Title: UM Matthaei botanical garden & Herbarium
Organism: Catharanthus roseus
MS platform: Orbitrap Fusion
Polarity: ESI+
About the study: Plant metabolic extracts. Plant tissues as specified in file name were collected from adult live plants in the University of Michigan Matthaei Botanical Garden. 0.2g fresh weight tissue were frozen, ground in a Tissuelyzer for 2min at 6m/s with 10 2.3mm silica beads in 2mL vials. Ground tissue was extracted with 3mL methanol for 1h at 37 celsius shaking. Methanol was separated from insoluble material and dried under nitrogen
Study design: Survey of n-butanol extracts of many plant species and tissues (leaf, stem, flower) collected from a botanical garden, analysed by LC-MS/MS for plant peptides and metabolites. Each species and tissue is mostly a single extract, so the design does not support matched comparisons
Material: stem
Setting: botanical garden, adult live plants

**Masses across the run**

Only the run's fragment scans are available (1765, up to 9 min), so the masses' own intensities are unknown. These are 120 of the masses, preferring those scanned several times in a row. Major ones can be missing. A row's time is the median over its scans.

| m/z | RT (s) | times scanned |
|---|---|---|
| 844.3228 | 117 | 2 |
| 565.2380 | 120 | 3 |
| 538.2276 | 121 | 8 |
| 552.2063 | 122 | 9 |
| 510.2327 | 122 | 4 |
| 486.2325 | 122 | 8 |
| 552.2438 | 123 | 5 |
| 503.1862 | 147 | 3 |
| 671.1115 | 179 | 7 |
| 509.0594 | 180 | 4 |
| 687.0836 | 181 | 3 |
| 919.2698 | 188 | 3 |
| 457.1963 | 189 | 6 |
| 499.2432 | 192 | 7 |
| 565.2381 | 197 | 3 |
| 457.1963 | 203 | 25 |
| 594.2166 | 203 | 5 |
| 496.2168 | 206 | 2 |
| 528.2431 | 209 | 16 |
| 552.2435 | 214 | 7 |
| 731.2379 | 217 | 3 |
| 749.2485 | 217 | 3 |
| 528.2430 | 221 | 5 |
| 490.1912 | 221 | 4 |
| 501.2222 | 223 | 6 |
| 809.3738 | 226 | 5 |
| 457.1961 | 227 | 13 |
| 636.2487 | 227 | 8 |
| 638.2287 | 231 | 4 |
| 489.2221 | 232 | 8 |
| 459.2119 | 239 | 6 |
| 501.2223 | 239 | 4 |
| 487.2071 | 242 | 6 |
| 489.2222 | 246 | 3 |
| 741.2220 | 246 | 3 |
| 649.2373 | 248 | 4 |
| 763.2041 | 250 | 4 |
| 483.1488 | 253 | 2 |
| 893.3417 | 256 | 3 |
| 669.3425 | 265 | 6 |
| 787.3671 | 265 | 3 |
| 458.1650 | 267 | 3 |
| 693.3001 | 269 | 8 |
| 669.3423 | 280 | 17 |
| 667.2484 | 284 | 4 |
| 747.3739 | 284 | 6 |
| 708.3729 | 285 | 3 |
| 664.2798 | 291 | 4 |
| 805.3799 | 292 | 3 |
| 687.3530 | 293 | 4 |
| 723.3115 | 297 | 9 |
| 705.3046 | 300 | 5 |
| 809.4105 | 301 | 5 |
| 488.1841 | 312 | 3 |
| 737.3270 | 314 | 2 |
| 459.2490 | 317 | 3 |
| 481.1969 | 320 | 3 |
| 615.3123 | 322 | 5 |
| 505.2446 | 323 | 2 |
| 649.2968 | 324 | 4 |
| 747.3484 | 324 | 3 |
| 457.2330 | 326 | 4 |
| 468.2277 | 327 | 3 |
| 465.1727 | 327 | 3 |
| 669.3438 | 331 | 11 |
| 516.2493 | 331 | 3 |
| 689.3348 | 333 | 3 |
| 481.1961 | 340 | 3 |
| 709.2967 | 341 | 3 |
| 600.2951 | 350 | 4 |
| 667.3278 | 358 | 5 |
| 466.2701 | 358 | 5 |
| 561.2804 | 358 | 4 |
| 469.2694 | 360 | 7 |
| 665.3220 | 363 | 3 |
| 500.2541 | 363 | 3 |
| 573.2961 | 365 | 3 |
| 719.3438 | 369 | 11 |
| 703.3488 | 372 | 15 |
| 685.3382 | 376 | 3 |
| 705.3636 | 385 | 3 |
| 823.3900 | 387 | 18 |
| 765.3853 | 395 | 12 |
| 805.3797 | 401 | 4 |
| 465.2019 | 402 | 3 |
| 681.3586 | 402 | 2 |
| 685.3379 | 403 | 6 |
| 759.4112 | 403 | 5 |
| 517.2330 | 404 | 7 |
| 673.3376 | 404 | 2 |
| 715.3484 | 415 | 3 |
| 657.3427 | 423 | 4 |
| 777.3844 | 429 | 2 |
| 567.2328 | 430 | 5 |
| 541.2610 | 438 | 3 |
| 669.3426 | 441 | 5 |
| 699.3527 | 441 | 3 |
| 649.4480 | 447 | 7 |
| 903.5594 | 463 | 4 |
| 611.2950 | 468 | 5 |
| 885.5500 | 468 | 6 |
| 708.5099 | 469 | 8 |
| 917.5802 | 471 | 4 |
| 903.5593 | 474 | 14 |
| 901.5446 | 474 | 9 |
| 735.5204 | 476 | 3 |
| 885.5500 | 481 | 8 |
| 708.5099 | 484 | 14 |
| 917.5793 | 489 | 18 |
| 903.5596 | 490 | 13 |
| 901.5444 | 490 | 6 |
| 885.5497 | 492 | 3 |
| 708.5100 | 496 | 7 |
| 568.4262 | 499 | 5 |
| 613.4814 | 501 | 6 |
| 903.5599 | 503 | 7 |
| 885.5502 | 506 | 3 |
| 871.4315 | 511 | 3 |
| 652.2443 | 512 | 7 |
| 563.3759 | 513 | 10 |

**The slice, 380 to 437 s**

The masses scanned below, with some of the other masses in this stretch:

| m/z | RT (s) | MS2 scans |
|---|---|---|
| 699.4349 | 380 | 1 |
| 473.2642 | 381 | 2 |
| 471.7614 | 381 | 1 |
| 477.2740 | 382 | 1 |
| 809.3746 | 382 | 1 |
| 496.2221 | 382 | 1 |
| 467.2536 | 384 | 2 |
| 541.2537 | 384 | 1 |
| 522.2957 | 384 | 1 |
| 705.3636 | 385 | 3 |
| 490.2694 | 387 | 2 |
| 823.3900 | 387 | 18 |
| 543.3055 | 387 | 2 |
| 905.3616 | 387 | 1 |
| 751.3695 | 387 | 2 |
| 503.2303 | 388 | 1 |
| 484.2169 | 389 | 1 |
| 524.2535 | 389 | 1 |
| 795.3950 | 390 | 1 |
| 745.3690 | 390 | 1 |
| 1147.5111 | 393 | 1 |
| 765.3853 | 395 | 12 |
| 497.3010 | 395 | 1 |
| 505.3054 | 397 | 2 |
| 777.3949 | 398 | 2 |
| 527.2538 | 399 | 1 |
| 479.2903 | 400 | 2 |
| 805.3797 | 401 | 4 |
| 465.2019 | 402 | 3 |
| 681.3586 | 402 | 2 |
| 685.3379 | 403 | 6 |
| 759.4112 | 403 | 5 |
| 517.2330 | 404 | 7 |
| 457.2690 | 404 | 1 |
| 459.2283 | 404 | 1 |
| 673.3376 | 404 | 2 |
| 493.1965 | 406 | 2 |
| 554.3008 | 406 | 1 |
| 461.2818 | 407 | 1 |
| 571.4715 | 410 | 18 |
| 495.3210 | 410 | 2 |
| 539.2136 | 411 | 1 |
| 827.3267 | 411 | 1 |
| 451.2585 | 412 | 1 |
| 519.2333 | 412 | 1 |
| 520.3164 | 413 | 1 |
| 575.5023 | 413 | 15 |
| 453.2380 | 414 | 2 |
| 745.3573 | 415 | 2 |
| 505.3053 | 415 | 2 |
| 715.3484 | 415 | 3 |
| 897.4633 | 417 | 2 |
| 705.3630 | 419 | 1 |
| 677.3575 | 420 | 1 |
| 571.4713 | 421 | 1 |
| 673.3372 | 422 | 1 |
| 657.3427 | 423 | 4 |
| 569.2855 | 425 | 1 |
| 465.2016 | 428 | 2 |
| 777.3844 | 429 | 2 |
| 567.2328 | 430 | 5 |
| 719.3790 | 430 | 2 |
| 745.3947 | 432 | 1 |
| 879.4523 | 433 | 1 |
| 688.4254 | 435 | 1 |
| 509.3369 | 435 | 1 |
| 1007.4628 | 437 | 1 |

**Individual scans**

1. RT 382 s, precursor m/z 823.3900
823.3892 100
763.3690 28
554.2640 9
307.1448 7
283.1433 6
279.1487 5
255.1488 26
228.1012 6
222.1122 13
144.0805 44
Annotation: [M+H]+ of C46H54N4O10; a weak lead is CCC1=CN(C=O)CCc2c([nH]c3ccccc23)C(C(=O)OC)(c2cc3c(cc2OC)N(C)C2C(O)(C(=O)OC)C(OC(C)=O)C4(CC)C=CCN5CCC32C54)CC(=O)C1 or something close to it. Confidence 0.52.
Ranked candidates for C46H54N4O10 [M+H]+: CCC1=CN(C=O)CCc2c([nH]c3ccccc23)C(C(=O)OC)(c2cc3c(cc2OC)N(C)C2C(O)(C(=O)OC)C(OC(C)=O)C4(CC)C=CCN5CCC32C54)CC(=O)C1: 0.21; CCC12OC1C1CN(CCc3c([nH]c4ccccc34)C(C(=O)OC)(c3cc4c(cc3OC)N(C)C3C(O)(C(=O)OC)C(OC(C)=O)C5(CC)C=CCN6CCC43C65)C1)C2=O: 0.07; other: 0.72
Peak formulas, by exact mass: m/z 823.3892 precursor; m/z 763.3690 C44H51N4O8+ (C2H4O2 lost); m/z 554.2640 C33H36N3O5+; m/z 307.1448 C19H19N2O2+; m/z 283.1433 C17H19N2O2+; m/z 279.1487 C18H19N2O+; m/z 255.1488 C16H19N2O+; m/z 228.1012 C14H14NO2+; m/z 222.1122 C12H16NO3+; m/z 144.0805 C10H10N+

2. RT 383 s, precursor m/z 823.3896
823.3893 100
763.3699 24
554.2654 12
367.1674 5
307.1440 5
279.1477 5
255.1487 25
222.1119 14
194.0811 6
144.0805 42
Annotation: [M+H]+ of C46H54N4O10; a weak lead is CCC1=CN(C=O)CCc2c([nH]c3ccccc23)C(C(=O)OC)(c2cc3c(cc2OC)N(C)C2C(O)(C(=O)OC)C(OC(C)=O)C4(CC)C=CCN5CCC32C54)CC(=O)C1 or something close to it. Confidence 0.52.
Ranked candidates for C46H54N4O10 [M+H]+: CCC1=CN(C=O)CCc2c([nH]c3ccccc23)C(C(=O)OC)(c2cc3c(cc2OC)N(C)C2C(O)(C(=O)OC)C(OC(C)=O)C4(CC)C=CCN5CCC32C54)CC(=O)C1: 0.21; CCC12OC1C1CN(CCc3c([nH]c4ccccc34)C(C(=O)OC)(c3cc4c(cc3OC)N(C)C3C(O)(C(=O)OC)C(OC(C)=O)C5(CC)C=CCN6CCC43C65)C1)C2=O: 0.07; other: 0.72
Peak formulas, by exact mass: m/z 823.3893 precursor; m/z 763.3699 C44H51N4O8+ (C2H4O2 lost); m/z 554.2654 C33H36N3O5+; m/z 307.1440 C19H19N2O2+; m/z 279.1477 C15H21NO4+•; m/z 255.1487 C16H19N2O+; m/z 222.1119 C12H16NO3+; m/z 194.0811 C10H12NO3+; m/z 144.0805 C10H10N+

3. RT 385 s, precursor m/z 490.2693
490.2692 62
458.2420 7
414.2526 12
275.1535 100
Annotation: Candidate ion formulas, none certain: C20H46NO8P2+ 0.45; C29H36N3O4+ 0.19. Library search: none.

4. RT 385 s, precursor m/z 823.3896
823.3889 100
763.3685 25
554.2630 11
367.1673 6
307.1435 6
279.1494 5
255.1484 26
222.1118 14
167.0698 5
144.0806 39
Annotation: [M+H]+ of C46H54N4O10; a weak lead is CCC1=CN(C=O)CCc2c([nH]c3ccccc23)C(C(=O)OC)(c2cc3c(cc2OC)N(C)C2C(O)(C(=O)OC)C(OC(C)=O)C4(CC)C=CCN5CCC32C54)CC(=O)C1 or something close to it. Confidence 0.52.
Ranked candidates for C46H54N4O10 [M+H]+: CCC1=CN(C=O)CCc2c([nH]c3ccccc23)C(C(=O)OC)(c2cc3c(cc2OC)N(C)C2C(O)(C(=O)OC)C(OC(C)=O)C4(CC)C=CCN5CCC32C54)CC(=O)C1: 0.21; CCC12OC1C1CN(CCc3c([nH]c4ccccc34)C(C(=O)OC)(c3cc4c(cc3OC)N(C)C3C(O)(C(=O)OC)C(OC(C)=O)C5(CC)C=CCN6CCC43C65)C1)C2=O: 0.07; other: 0.72
Peak formulas, by exact mass: m/z 823.3889 precursor; m/z 763.3685 C44H51N4O8+ (C2H4O2 lost); m/z 367.1673 C21H23N2O4+; m/z 307.1435 C19H19N2O2+; m/z 279.1494 C18H19N2O+; m/z 255.1484 C16H19N2O+; m/z 222.1118 C12H16NO3+; m/z 167.0698 C9H11O3+; m/z 144.0806 C10H10N+

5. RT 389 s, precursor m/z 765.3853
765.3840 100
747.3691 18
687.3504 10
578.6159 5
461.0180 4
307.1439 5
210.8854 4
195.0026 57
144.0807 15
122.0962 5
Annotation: Small ions: 144.0807 C10H10N+, 122.0962 C8H12N+. Formula: undetermined. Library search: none.

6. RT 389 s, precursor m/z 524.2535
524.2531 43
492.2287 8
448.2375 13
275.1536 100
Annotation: Formula: undetermined. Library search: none.

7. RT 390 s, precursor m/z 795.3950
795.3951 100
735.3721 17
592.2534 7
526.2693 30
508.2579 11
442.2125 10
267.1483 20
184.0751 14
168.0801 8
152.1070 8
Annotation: Precursor loses C2H4O2 to 735.3721. Formula: undetermined. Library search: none.

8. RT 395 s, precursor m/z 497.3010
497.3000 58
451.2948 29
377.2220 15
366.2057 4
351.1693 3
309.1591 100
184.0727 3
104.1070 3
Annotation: Likely formula C29H40N2O5 ([M+H]+, ion C29H41N2O5+). Confidence 0.88.
Peak formulas, by exact mass: m/z 497.3000 precursor; m/z 451.2948 C28H39N2O3+ (CH2O2 lost); m/z 377.2220 C24H29N2O2+; m/z 366.2057 C23H28NO3+; m/z 309.1591 C19H21N2O2+

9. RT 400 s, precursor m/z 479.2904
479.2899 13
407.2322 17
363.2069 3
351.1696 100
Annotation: Likely formula C29H38N2O4 ([M+H]+, ion C29H39N2O4+). Confidence 0.72.
Peak formulas, by exact mass: m/z 479.2899 precursor; m/z 407.2322 C25H31N2O3+ (C4H8O lost); m/z 351.1696 C21H23N2O3+

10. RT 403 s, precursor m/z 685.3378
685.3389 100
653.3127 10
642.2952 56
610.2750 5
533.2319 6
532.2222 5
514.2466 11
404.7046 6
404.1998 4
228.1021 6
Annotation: Best ion formula, uncertain: C42H45N4O5+. Confidence 0.80.
Peak formulas, by exact mass: m/z 685.3389 precursor; m/z 653.3127 C41H41N4O4+ (CH4O lost); m/z 642.2952 C40H40N3O5+ (C2H5N lost); m/z 533.2319 C35H33O5+; m/z 532.2222 C33H30N3O4+; m/z 514.2466 C31H34N2O5+•; m/z 228.1021 C14H14NO2+

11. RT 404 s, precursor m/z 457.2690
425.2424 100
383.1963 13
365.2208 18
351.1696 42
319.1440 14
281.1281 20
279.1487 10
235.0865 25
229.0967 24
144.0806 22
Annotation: Likely formula C26H36N2O5 ([M+H]+, ion C26H37N2O5+). Confidence 0.85.
Peak formulas, by exact mass: m/z 425.2424 C25H33N2O4+ (CH4O lost); m/z 383.1963 C22H27N2O4+ (C4H10O lost); m/z 281.1281 C17H17N2O2+; m/z 279.1487 C18H19N2O+; m/z 235.0865 C15H11N2O+; m/z 229.0967 C13H13N2O2+; m/z 144.0806 C10H10N+

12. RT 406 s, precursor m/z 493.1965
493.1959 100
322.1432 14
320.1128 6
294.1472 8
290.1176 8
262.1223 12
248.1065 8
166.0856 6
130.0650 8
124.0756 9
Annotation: Likely formula C27H28N2O7 ([M+H]+, ion C27H29N2O7+). Confidence 0.94.
Peak formulas, by exact mass: m/z 493.1959 precursor; m/z 322.1432 C20H20NO3+; m/z 320.1128 C16H18NO6+; m/z 294.1472 C16H22O5+•; m/z 290.1176 C19H16NO2+; m/z 262.1223 C18H16NO+; m/z 248.1065 C17H14NO+; m/z 166.0856 C9H12NO2+; m/z 130.0650 C9H8N+; m/z 124.0756 C7H10NO+

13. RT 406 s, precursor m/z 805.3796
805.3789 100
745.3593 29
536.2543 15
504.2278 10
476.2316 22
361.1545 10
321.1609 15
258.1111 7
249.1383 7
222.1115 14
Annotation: Likely formula C46H52N4O9 ([M+H]+, ion C46H53N4O9+). This scan alone may not settle the call. Confidence 0.80.
Peak formulas, by exact mass: m/z 805.3789 precursor; m/z 745.3593 C44H49N4O7+ (C2H4O2 lost); m/z 536.2543 C33H34N3O4+; m/z 504.2278 C32H30N3O3+; m/z 361.1545 C22H21N2O3+; m/z 321.1609 C20H21N2O2+; m/z 249.1383 C17H17N2+

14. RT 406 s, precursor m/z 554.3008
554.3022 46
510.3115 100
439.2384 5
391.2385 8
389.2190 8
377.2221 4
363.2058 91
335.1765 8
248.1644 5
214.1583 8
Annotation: Precursor loses CO2 to 510.3115. Candidate ion formulas, none certain: C25H50NO8P2+ 0.32. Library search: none.

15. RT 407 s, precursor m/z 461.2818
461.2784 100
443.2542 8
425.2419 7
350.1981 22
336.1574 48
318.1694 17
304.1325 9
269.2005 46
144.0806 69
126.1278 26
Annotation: Small ions: 144.0806 C10H10N+, 126.1278 C8H16N+. Formula: undetermined. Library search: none.

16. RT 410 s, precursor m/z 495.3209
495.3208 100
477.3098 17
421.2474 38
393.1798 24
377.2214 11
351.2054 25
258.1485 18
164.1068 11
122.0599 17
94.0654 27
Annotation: Precursor loses H2O to 477.3098. Candidate ion formulas, none certain: C30H43N2O4+ 0.86. If right, neutral C30H42N2O4, [M+H]+. Under C30H43N2O4+: assigned ions: 477.3098 C30H41N2O3+, 421.2474 C26H33N2O3+, 377.2214 C24H29N2O2+, 351.2054 C22H27N2O2+, 258.1485 C16H20NO2+, 164.1068 C10H14NO+, 122.0599 C7H8NO+, 94.0654 C6H8N+. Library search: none.

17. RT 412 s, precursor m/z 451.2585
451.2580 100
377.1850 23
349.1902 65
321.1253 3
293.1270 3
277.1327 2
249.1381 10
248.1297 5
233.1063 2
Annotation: Likely formula C27H34N2O4 ([M+H]+, ion C27H35N2O4+). Confidence 0.81.
Peak formulas, by exact mass: m/z 451.2580 precursor; m/z 377.1850 C23H25N2O3+ (C4H10O lost); m/z 349.1902 C22H25N2O2+; m/z 321.1253 C19H17N2O3+; m/z 249.1381 C17H17N2+; m/z 248.1297 C14H18NO3+

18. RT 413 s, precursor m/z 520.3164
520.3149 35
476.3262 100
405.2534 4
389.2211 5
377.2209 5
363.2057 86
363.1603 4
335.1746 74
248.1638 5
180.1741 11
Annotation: Precursor loses CO2 to 476.3262. Candidate ion formulas, none certain: C31H42N3O4+ 0.21. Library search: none.

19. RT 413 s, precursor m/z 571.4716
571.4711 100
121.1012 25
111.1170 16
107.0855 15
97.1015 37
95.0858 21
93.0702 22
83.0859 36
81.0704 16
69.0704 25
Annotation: Best ion formula, uncertain: C37H63O4+.
Peak formulas, by exact mass: m/z 571.4711 precursor; m/z 121.1012 C9H13+; m/z 111.1170 C8H15+; m/z 107.0855 C8H11+; m/z 97.1015 C7H13+; m/z 95.0858 C7H11+; m/z 93.0702 C7H9+; m/z 83.0859 C6H11+; m/z 81.0704 C6H9+; m/z 69.0704 C5H9+

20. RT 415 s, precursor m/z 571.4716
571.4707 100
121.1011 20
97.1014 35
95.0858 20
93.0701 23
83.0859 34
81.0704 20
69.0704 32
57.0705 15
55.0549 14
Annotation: Best ion formula, uncertain: C37H63O4+.
Peak formulas, by exact mass: m/z 571.4707 precursor; m/z 121.1011 C9H13+; m/z 97.1014 C7H13+; m/z 95.0858 C7H11+; m/z 93.0701 C7H9+; m/z 83.0859 C6H11+; m/z 81.0704 C6H9+; m/z 69.0704 C5H9+; m/z 57.0705 C4H9+; m/z 55.0549 C4H7+

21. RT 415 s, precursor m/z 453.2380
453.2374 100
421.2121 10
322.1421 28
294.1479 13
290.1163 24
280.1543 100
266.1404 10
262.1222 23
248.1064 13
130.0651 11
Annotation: Likely formula C26H32N2O5 ([M+H]+, ion C26H33N2O5+). Confidence 0.95.
Peak formulas, by exact mass: m/z 453.2374 precursor; m/z 421.2121 C25H29N2O4+ (CH4O lost); m/z 294.1479 C19H20NO2+; m/z 290.1163 C19H16NO2+; m/z 280.1543 C15H22NO4+; m/z 266.1404 C17H18N2O+•; m/z 262.1222 C18H16NO+; m/z 248.1064 C17H14NO+; m/z 130.0651 C9H8N+

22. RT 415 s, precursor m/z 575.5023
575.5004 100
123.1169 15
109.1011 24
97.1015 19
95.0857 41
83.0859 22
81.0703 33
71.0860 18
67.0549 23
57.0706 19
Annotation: Likely formula C37H68O5 ([M+H-H2O]+, ion C37H67O4+). Confidence 0.76.
Peak formulas, by exact mass: m/z 575.5004 precursor; m/z 123.1169 C9H15+; m/z 109.1011 C8H13+; m/z 97.1015 C7H13+; m/z 95.0857 C7H11+; m/z 83.0859 C6H11+; m/z 81.0703 C6H9+; m/z 71.0860 C5H11+; m/z 67.0549 C5H7+; m/z 57.0706 C4H9+

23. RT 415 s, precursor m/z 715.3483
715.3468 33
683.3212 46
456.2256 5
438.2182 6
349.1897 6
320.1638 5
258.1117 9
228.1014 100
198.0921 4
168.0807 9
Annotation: Likely formula C43H46N4O6 ([M+H]+, ion C43H47N4O6+). Confidence 0.72.
Peak formulas, by exact mass: m/z 715.3468 precursor; m/z 683.3212 C42H43N4O5+ (CH4O lost); m/z 438.2182 C28H28N3O2+; m/z 349.1897 C22H25N2O2+; m/z 320.1638 C21H22NO2+; m/z 258.1117 C15H16NO3+; m/z 228.1014 C14H14NO2+; m/z 198.0921 C13H12NO+; m/z 168.0807 C12H10N+

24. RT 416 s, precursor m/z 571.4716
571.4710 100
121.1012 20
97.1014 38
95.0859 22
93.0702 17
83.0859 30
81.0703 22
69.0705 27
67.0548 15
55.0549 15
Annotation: Best ion formula, uncertain: C37H63O4+.
Peak formulas, by exact mass: m/z 571.4710 precursor; m/z 121.1012 C9H13+; m/z 97.1014 C7H13+; m/z 95.0859 C7H11+; m/z 93.0702 C7H9+; m/z 83.0859 C6H11+; m/z 81.0703 C6H9+; m/z 69.0705 C5H9+; m/z 67.0548 C5H7+; m/z 55.0549 C4H7+

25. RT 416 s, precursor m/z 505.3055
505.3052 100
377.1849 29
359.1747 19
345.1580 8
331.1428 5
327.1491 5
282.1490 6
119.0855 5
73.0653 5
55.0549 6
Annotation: Small ions: 119.0855 C9H11+, 73.0653 C4H9O+, 55.0549 C4H7+. Candidate ion formulas, none certain: C23H45N4O6S+ 0.12. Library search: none.

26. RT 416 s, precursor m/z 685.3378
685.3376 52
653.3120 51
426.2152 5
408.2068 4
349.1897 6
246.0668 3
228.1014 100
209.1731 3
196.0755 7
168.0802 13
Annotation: Composition C42H45N4O5+; not identified further. Confidence 1.00.
Peak formulas, by exact mass: m/z 685.3376 precursor; m/z 653.3120 C41H41N4O4+ (CH4O lost); m/z 408.2068 C27H26N3O+; m/z 349.1897 C22H25N2O2+; m/z 228.1014 C14H14NO2+; m/z 196.0755 C13H10NO+; m/z 168.0802 C12H10N+

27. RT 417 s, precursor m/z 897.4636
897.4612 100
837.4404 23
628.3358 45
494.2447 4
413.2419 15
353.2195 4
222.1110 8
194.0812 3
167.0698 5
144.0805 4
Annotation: Best ion formula, uncertain: C49H62N8NaO7+. Confidence 0.51.
Peak formulas, by exact mass: m/z 897.4612 precursor; m/z 837.4404 C47H58N8NaO5+ (C2H4O2 lost); m/z 194.0812 C10H12NO3+; m/z 167.0698 C9H11O3+; m/z 144.0805 C10H10N+

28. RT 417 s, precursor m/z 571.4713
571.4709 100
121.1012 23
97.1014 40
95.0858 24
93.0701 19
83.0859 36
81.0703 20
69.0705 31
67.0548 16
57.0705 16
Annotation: Composition C37H63O4+; not identified further. Confidence 0.99. Likely class: Glycerolipids.
Peak formulas, by exact mass: m/z 571.4709 precursor; m/z 121.1012 C9H13+; m/z 97.1014 C7H13+; m/z 95.0858 C7H11+; m/z 93.0701 C7H9+; m/z 83.0859 C6H11+; m/z 81.0703 C6H9+; m/z 69.0705 C5H9+; m/z 67.0548 C5H7+; m/z 57.0705 C4H9+

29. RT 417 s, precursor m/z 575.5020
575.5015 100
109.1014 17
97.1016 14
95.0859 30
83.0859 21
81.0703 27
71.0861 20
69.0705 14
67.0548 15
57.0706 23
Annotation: Likely formula C37H68O5 ([M+H-H2O]+, ion C37H67O4+). Confidence 0.93.
Peak formulas, by exact mass: m/z 575.5015 precursor; m/z 109.1014 C8H13+; m/z 97.1016 C7H13+; m/z 95.0859 C7H11+; m/z 83.0859 C6H11+; m/z 81.0703 C6H9+; m/z 71.0861 C5H11+; m/z 69.0705 C5H9+; m/z 67.0548 C5H7+; m/z 57.0706 C4H9+

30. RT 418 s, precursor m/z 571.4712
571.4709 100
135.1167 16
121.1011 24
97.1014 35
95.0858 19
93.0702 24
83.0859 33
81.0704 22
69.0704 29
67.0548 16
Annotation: Composition C37H63O4+; not identified further. Confidence 0.99. Likely class: Glycerolipids.
Peak formulas, by exact mass: m/z 571.4709 precursor; m/z 135.1167 C10H15+; m/z 121.1011 C9H13+; m/z 97.1014 C7H13+; m/z 95.0858 C7H11+; m/z 93.0702 C7H9+; m/z 83.0859 C6H11+; m/z 81.0704 C6H9+; m/z 69.0704 C5H9+; m/z 67.0548 C5H7+

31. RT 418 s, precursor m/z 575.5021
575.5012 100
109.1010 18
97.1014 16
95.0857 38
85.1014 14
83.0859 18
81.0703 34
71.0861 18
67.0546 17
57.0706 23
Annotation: Likely formula C37H68O5 ([M+H-H2O]+, ion C37H67O4+). Confidence 0.94.
Peak formulas, by exact mass: m/z 575.5012 precursor; m/z 109.1010 C8H13+; m/z 97.1014 C7H13+; m/z 95.0857 C7H11+; m/z 85.1014 C6H13+; m/z 83.0859 C6H11+; m/z 81.0703 C6H9+; m/z 71.0861 C5H11+; m/z 67.0546 C5H7+; m/z 57.0706 C4H9+

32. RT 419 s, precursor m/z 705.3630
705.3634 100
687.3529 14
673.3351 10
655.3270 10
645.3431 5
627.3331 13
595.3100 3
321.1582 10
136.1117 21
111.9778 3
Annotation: Best ion formula, uncertain: C42H49N4O6+. Confidence 0.64.
Ranked candidates for C42H48N4O6 [M+H]+: COC(=O)C1=C2Nc3ccccc3C23CCN2CC4(CC5CC67CCOC6CCN6CCC8(c9cccc(O)c9N(C4)C58O)C67)C4OCCC4(C1)C23: 0.17; CCC1CC2CN3CCc4c([nH]c5c(Oc6cccc7c6NC6=C(C(=O)OC)CC8(CC)C=CCN9CCC67C98)c(O)ccc45)C(C(=O)OC)(C2)C13: 0.10; CCC12CC(C(=O)OC)=C3Nc4ccccc4C34CCN(C(c3ccc5c(c3)C36CCN7CCCC8(CC3(C(=O)OC)C(O)(N5)C8C)C76)C3OC31)C42: 0.08; other: 0.65
Peak formulas, by exact mass: m/z 705.3634 precursor; m/z 687.3529 C42H47N4O5+ (H2O lost); m/z 655.3270 C41H43N4O4+; m/z 645.3431 C40H45N4O4+ (C2H4O2 lost); m/z 627.3331 C40H43N4O3+ (C2H6O3 lost); m/z 595.3100 C39H39N4O2+; m/z 321.1582 C17H23NO5+•; m/z 136.1117 C9H14N+

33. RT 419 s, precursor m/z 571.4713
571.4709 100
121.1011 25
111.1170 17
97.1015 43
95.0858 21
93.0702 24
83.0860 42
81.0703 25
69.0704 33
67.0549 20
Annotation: Best ion formula, uncertain: C37H63O4+.
Peak formulas, by exact mass: m/z 571.4709 precursor; m/z 121.1011 C9H13+; m/z 111.1170 C8H15+; m/z 97.1015 C7H13+; m/z 95.0858 C7H11+; m/z 93.0702 C7H9+; m/z 83.0860 C6H11+; m/z 81.0703 C6H9+; m/z 69.0704 C5H9+; m/z 67.0549 C5H7+

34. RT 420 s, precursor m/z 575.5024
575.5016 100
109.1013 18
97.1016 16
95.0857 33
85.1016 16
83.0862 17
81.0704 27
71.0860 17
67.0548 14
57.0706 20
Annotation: Likely formula C37H68O5 ([M+H-H2O]+, ion C37H67O4+). Confidence 0.94.
Peak formulas, by exact mass: m/z 575.5016 precursor; m/z 109.1013 C8H13+; m/z 97.1016 C7H13+; m/z 95.0857 C7H11+; m/z 85.1016 C6H13+; m/z 83.0862 C6H11+; m/z 81.0704 C6H9+; m/z 71.0860 C5H11+; m/z 67.0548 C5H7+; m/z 57.0706 C4H9+

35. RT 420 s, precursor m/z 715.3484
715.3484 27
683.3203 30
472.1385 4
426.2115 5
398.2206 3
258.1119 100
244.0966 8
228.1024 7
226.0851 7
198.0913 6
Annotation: Best ion formula, uncertain: C43H47N4O6+. Confidence 0.81.
Peak formulas, by exact mass: m/z 715.3484 precursor; m/z 683.3203 C42H43N4O5+ (CH4O lost); m/z 258.1119 C15H16NO3+; m/z 244.0966 C14H14NO3+; m/z 228.1024 C14H14NO2+; m/z 198.0913 C13H12NO+

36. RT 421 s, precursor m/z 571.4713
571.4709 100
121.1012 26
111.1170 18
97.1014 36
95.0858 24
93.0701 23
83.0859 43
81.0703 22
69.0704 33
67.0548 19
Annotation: Composition C37H63O4+; not identified further. Confidence 0.99.
Peak formulas, by exact mass: m/z 571.4709 precursor; m/z 121.1012 C9H13+; m/z 111.1170 C8H15+; m/z 97.1014 C7H13+; m/z 95.0858 C7H11+; m/z 93.0701 C7H9+; m/z 83.0859 C6H11+; m/z 81.0703 C6H9+; m/z 69.0704 C5H9+; m/z 67.0548 C5H7+

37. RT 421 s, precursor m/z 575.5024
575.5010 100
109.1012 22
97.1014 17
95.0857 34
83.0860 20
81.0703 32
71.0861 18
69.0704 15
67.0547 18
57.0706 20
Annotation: Likely formula C37H68O5 ([M+H-H2O]+, ion C37H67O4+). Confidence 0.92. Likely class: Glycerolipids.
Peak formulas, by exact mass: m/z 575.5010 precursor; m/z 109.1012 C8H13+; m/z 97.1014 C7H13+; m/z 95.0857 C7H11+; m/z 83.0860 C6H11+; m/z 81.0703 C6H9+; m/z 71.0861 C5H11+; m/z 69.0704 C5H9+; m/z 67.0547 C5H7+; m/z 57.0706 C4H9+

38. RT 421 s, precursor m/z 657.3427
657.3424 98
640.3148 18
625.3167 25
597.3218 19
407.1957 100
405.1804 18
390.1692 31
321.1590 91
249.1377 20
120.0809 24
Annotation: Likely formula C41H44N4O4 ([M+H]+, ion C41H45N4O4+). Confidence 0.98.
Peak formulas, by exact mass: m/z 657.3424 precursor; m/z 640.3148 C41H42N3O4+ (NH3 lost); m/z 625.3167 C40H41N4O3+ (CH4O lost); m/z 597.3218 C39H41N4O2+ (C2H4O2 lost); m/z 407.1957 C24H27N2O4+; m/z 405.1804 C24H25N2O4+; m/z 390.1692 C24H24NO4+; m/z 321.1590 C20H21N2O2+; m/z 249.1377 C17H17N2+; m/z 120.0809 C8H10N+

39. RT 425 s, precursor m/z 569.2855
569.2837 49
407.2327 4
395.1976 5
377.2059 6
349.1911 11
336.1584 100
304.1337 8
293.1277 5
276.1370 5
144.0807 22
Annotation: Candidate ion formulas, none certain: C31H41N2O8+ 0.67. If right, neutral C31H40N2O8, [M+H]+. Under C31H41N2O8+: assigned product ions: 407.2327 C25H31N2O3+, 395.1976 C23H27N2O4+, 377.2059 C20H29N2O5+, 349.1911 C22H25N2O2+, 336.1584 C21H22NO3+, 304.1337 C20H18NO2+, 293.1277 C18H17N2O2+, 144.0807 C10H10N+. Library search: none.

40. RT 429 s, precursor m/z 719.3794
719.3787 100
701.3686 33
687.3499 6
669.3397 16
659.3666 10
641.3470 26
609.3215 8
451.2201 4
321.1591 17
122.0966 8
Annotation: [M+H]+ of C43H50N4O6; a weak lead is Vobtusine, COC(=O)C1=C2Nc3ccccc3C23CCN2CC4(CC5CC67CCOC6CCN6CCC8(c9cccc(OC)c9N(C4)C58O)C67)C4OCCC4(C1)C23 or something close to it. Confidence 0.62.
Ranked candidates for C43H50N4O6 [M+H]+: Vobtusine, COC(=O)C1=C2Nc3ccccc3C23CCN2CC4(CC5CC67CCOC6CCN6CCC8(c9cccc(OC)c9N(C4)C58O)C67)C4OCCC4(C1)C23: 0.34; COC(=O)C1=C2Nc3ccccc3C23CCN2CC4(CN5c6c(OC)cccc6C67CCN8CCC9OCCC9(CC(O)(C4)C56)C87)C4OCCC4(C1)C23: 0.04; other: 0.62
Peak formulas, by exact mass: m/z 719.3787 precursor; m/z 701.3686 C43H49N4O5+ (H2O lost); m/z 321.1591 C20H21N2O2+; m/z 122.0966 C8H12N+

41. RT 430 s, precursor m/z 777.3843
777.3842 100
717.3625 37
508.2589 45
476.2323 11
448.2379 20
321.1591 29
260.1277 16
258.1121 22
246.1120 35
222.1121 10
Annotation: Precursor loses C2H4O2 to 717.3625. Formula: undetermined. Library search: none.

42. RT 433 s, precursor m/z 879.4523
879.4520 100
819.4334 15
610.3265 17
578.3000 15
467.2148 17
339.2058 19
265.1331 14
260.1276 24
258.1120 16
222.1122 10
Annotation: Precursor loses C2H4O2 to 819.4334. Formula: undetermined. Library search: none.

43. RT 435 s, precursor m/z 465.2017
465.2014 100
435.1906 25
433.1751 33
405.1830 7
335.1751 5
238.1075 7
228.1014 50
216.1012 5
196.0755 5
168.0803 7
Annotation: Best ion formula, uncertain: C26H29N2O6+. Confidence 0.89.
Peak formulas, by exact mass: m/z 465.2014 precursor; m/z 435.1906 C25H27N2O5+ (CH2O lost); m/z 433.1751 C25H25N2O5+ (CH4O lost); m/z 405.1830 C24H25N2O4+ (C2H4O2 lost); m/z 335.1751 C21H23N2O2+; m/z 238.1075 C12H16NO4+; m/z 228.1014 C14H14NO2+; m/z 216.1012 C13H14NO2+; m/z 196.0755 C13H10NO+; m/z 168.0803 C12H10N+

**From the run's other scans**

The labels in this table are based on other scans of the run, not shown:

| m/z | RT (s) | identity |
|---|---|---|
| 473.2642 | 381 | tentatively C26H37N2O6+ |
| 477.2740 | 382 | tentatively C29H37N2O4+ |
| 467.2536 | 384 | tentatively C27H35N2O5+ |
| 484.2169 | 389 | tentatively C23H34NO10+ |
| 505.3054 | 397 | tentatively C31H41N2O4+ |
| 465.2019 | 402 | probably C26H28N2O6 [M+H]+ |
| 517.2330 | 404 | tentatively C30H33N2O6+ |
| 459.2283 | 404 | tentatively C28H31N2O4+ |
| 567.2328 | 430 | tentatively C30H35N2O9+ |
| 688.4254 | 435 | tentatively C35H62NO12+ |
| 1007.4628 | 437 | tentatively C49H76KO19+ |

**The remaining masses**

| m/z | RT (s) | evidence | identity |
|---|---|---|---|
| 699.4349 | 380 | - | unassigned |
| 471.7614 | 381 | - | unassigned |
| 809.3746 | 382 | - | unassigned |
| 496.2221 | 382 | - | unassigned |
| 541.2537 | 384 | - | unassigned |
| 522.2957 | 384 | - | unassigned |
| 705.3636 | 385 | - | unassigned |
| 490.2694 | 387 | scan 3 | unassigned |
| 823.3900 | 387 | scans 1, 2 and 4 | tentatively CCC1=CN(C=O)CCc2c([nH]c3ccccc23)C(C(=O)OC)(c2cc3c(cc2OC)N(C)C2C(O)(C(=O)OC)C(OC(C)=O)C4(CC)C=CCN5CCC32C54)CC(=O)C1 or an isomer, C46H54N4O10 [M+H]+ |
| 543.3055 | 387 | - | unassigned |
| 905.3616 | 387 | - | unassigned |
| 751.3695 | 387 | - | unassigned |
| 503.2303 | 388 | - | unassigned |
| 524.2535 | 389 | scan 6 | unassigned |
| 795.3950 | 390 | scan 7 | unassigned |
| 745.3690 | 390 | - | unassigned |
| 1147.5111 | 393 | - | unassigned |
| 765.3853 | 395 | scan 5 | unassigned |
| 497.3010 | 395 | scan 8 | probably C29H40N2O5 [M+H]+ |
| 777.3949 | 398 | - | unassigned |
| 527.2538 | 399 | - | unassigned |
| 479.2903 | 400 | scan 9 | probably C29H38N2O4 [M+H]+ |
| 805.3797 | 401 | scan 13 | probably C46H52N4O9 [M+H]+ |
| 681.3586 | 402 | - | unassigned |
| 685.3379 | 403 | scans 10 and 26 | tentatively C42H45N4O5+ |
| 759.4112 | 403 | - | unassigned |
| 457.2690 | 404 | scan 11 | probably C26H36N2O5 [M+H]+ |
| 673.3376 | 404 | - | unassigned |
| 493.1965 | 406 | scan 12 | probably C27H28N2O7 [M+H]+ |
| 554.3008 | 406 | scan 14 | unassigned |
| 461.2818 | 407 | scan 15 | unassigned |
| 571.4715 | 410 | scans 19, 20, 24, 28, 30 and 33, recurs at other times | tentatively C37H63O4+ (perhaps background, or a peak's tail) |
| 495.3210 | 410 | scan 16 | unassigned |
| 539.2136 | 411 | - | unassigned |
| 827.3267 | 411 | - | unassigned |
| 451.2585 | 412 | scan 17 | probably C27H34N2O4 [M+H]+ |
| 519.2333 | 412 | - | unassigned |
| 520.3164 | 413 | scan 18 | unassigned |
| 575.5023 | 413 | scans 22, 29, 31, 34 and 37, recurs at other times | probably C37H68O5 [M+H-H2O]+ (perhaps background, or a peak's tail) |
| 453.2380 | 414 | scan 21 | probably C26H32N2O5 [M+H]+ |
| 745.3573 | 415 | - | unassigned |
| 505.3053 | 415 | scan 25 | unassigned |
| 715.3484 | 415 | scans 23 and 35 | probably C43H46N4O6 [M+H]+ |
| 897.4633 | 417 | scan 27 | tentatively C49H62N8NaO7+ |
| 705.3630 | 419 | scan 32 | tentatively C42H49N4O6+ |
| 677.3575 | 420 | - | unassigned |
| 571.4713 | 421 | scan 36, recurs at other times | C37H63O4+ (perhaps background, or a peak's tail) |
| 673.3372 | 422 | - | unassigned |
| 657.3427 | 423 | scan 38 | probably C41H44N4O4 [M+H]+ |
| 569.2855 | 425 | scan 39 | unassigned |
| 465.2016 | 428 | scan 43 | tentatively C26H29N2O6+ |
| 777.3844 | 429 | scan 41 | unassigned |
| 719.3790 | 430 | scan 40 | tentatively Vobtusine or an isomer, C43H50N4O6 [M+H]+ |
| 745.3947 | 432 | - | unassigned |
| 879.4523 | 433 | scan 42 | unassigned |
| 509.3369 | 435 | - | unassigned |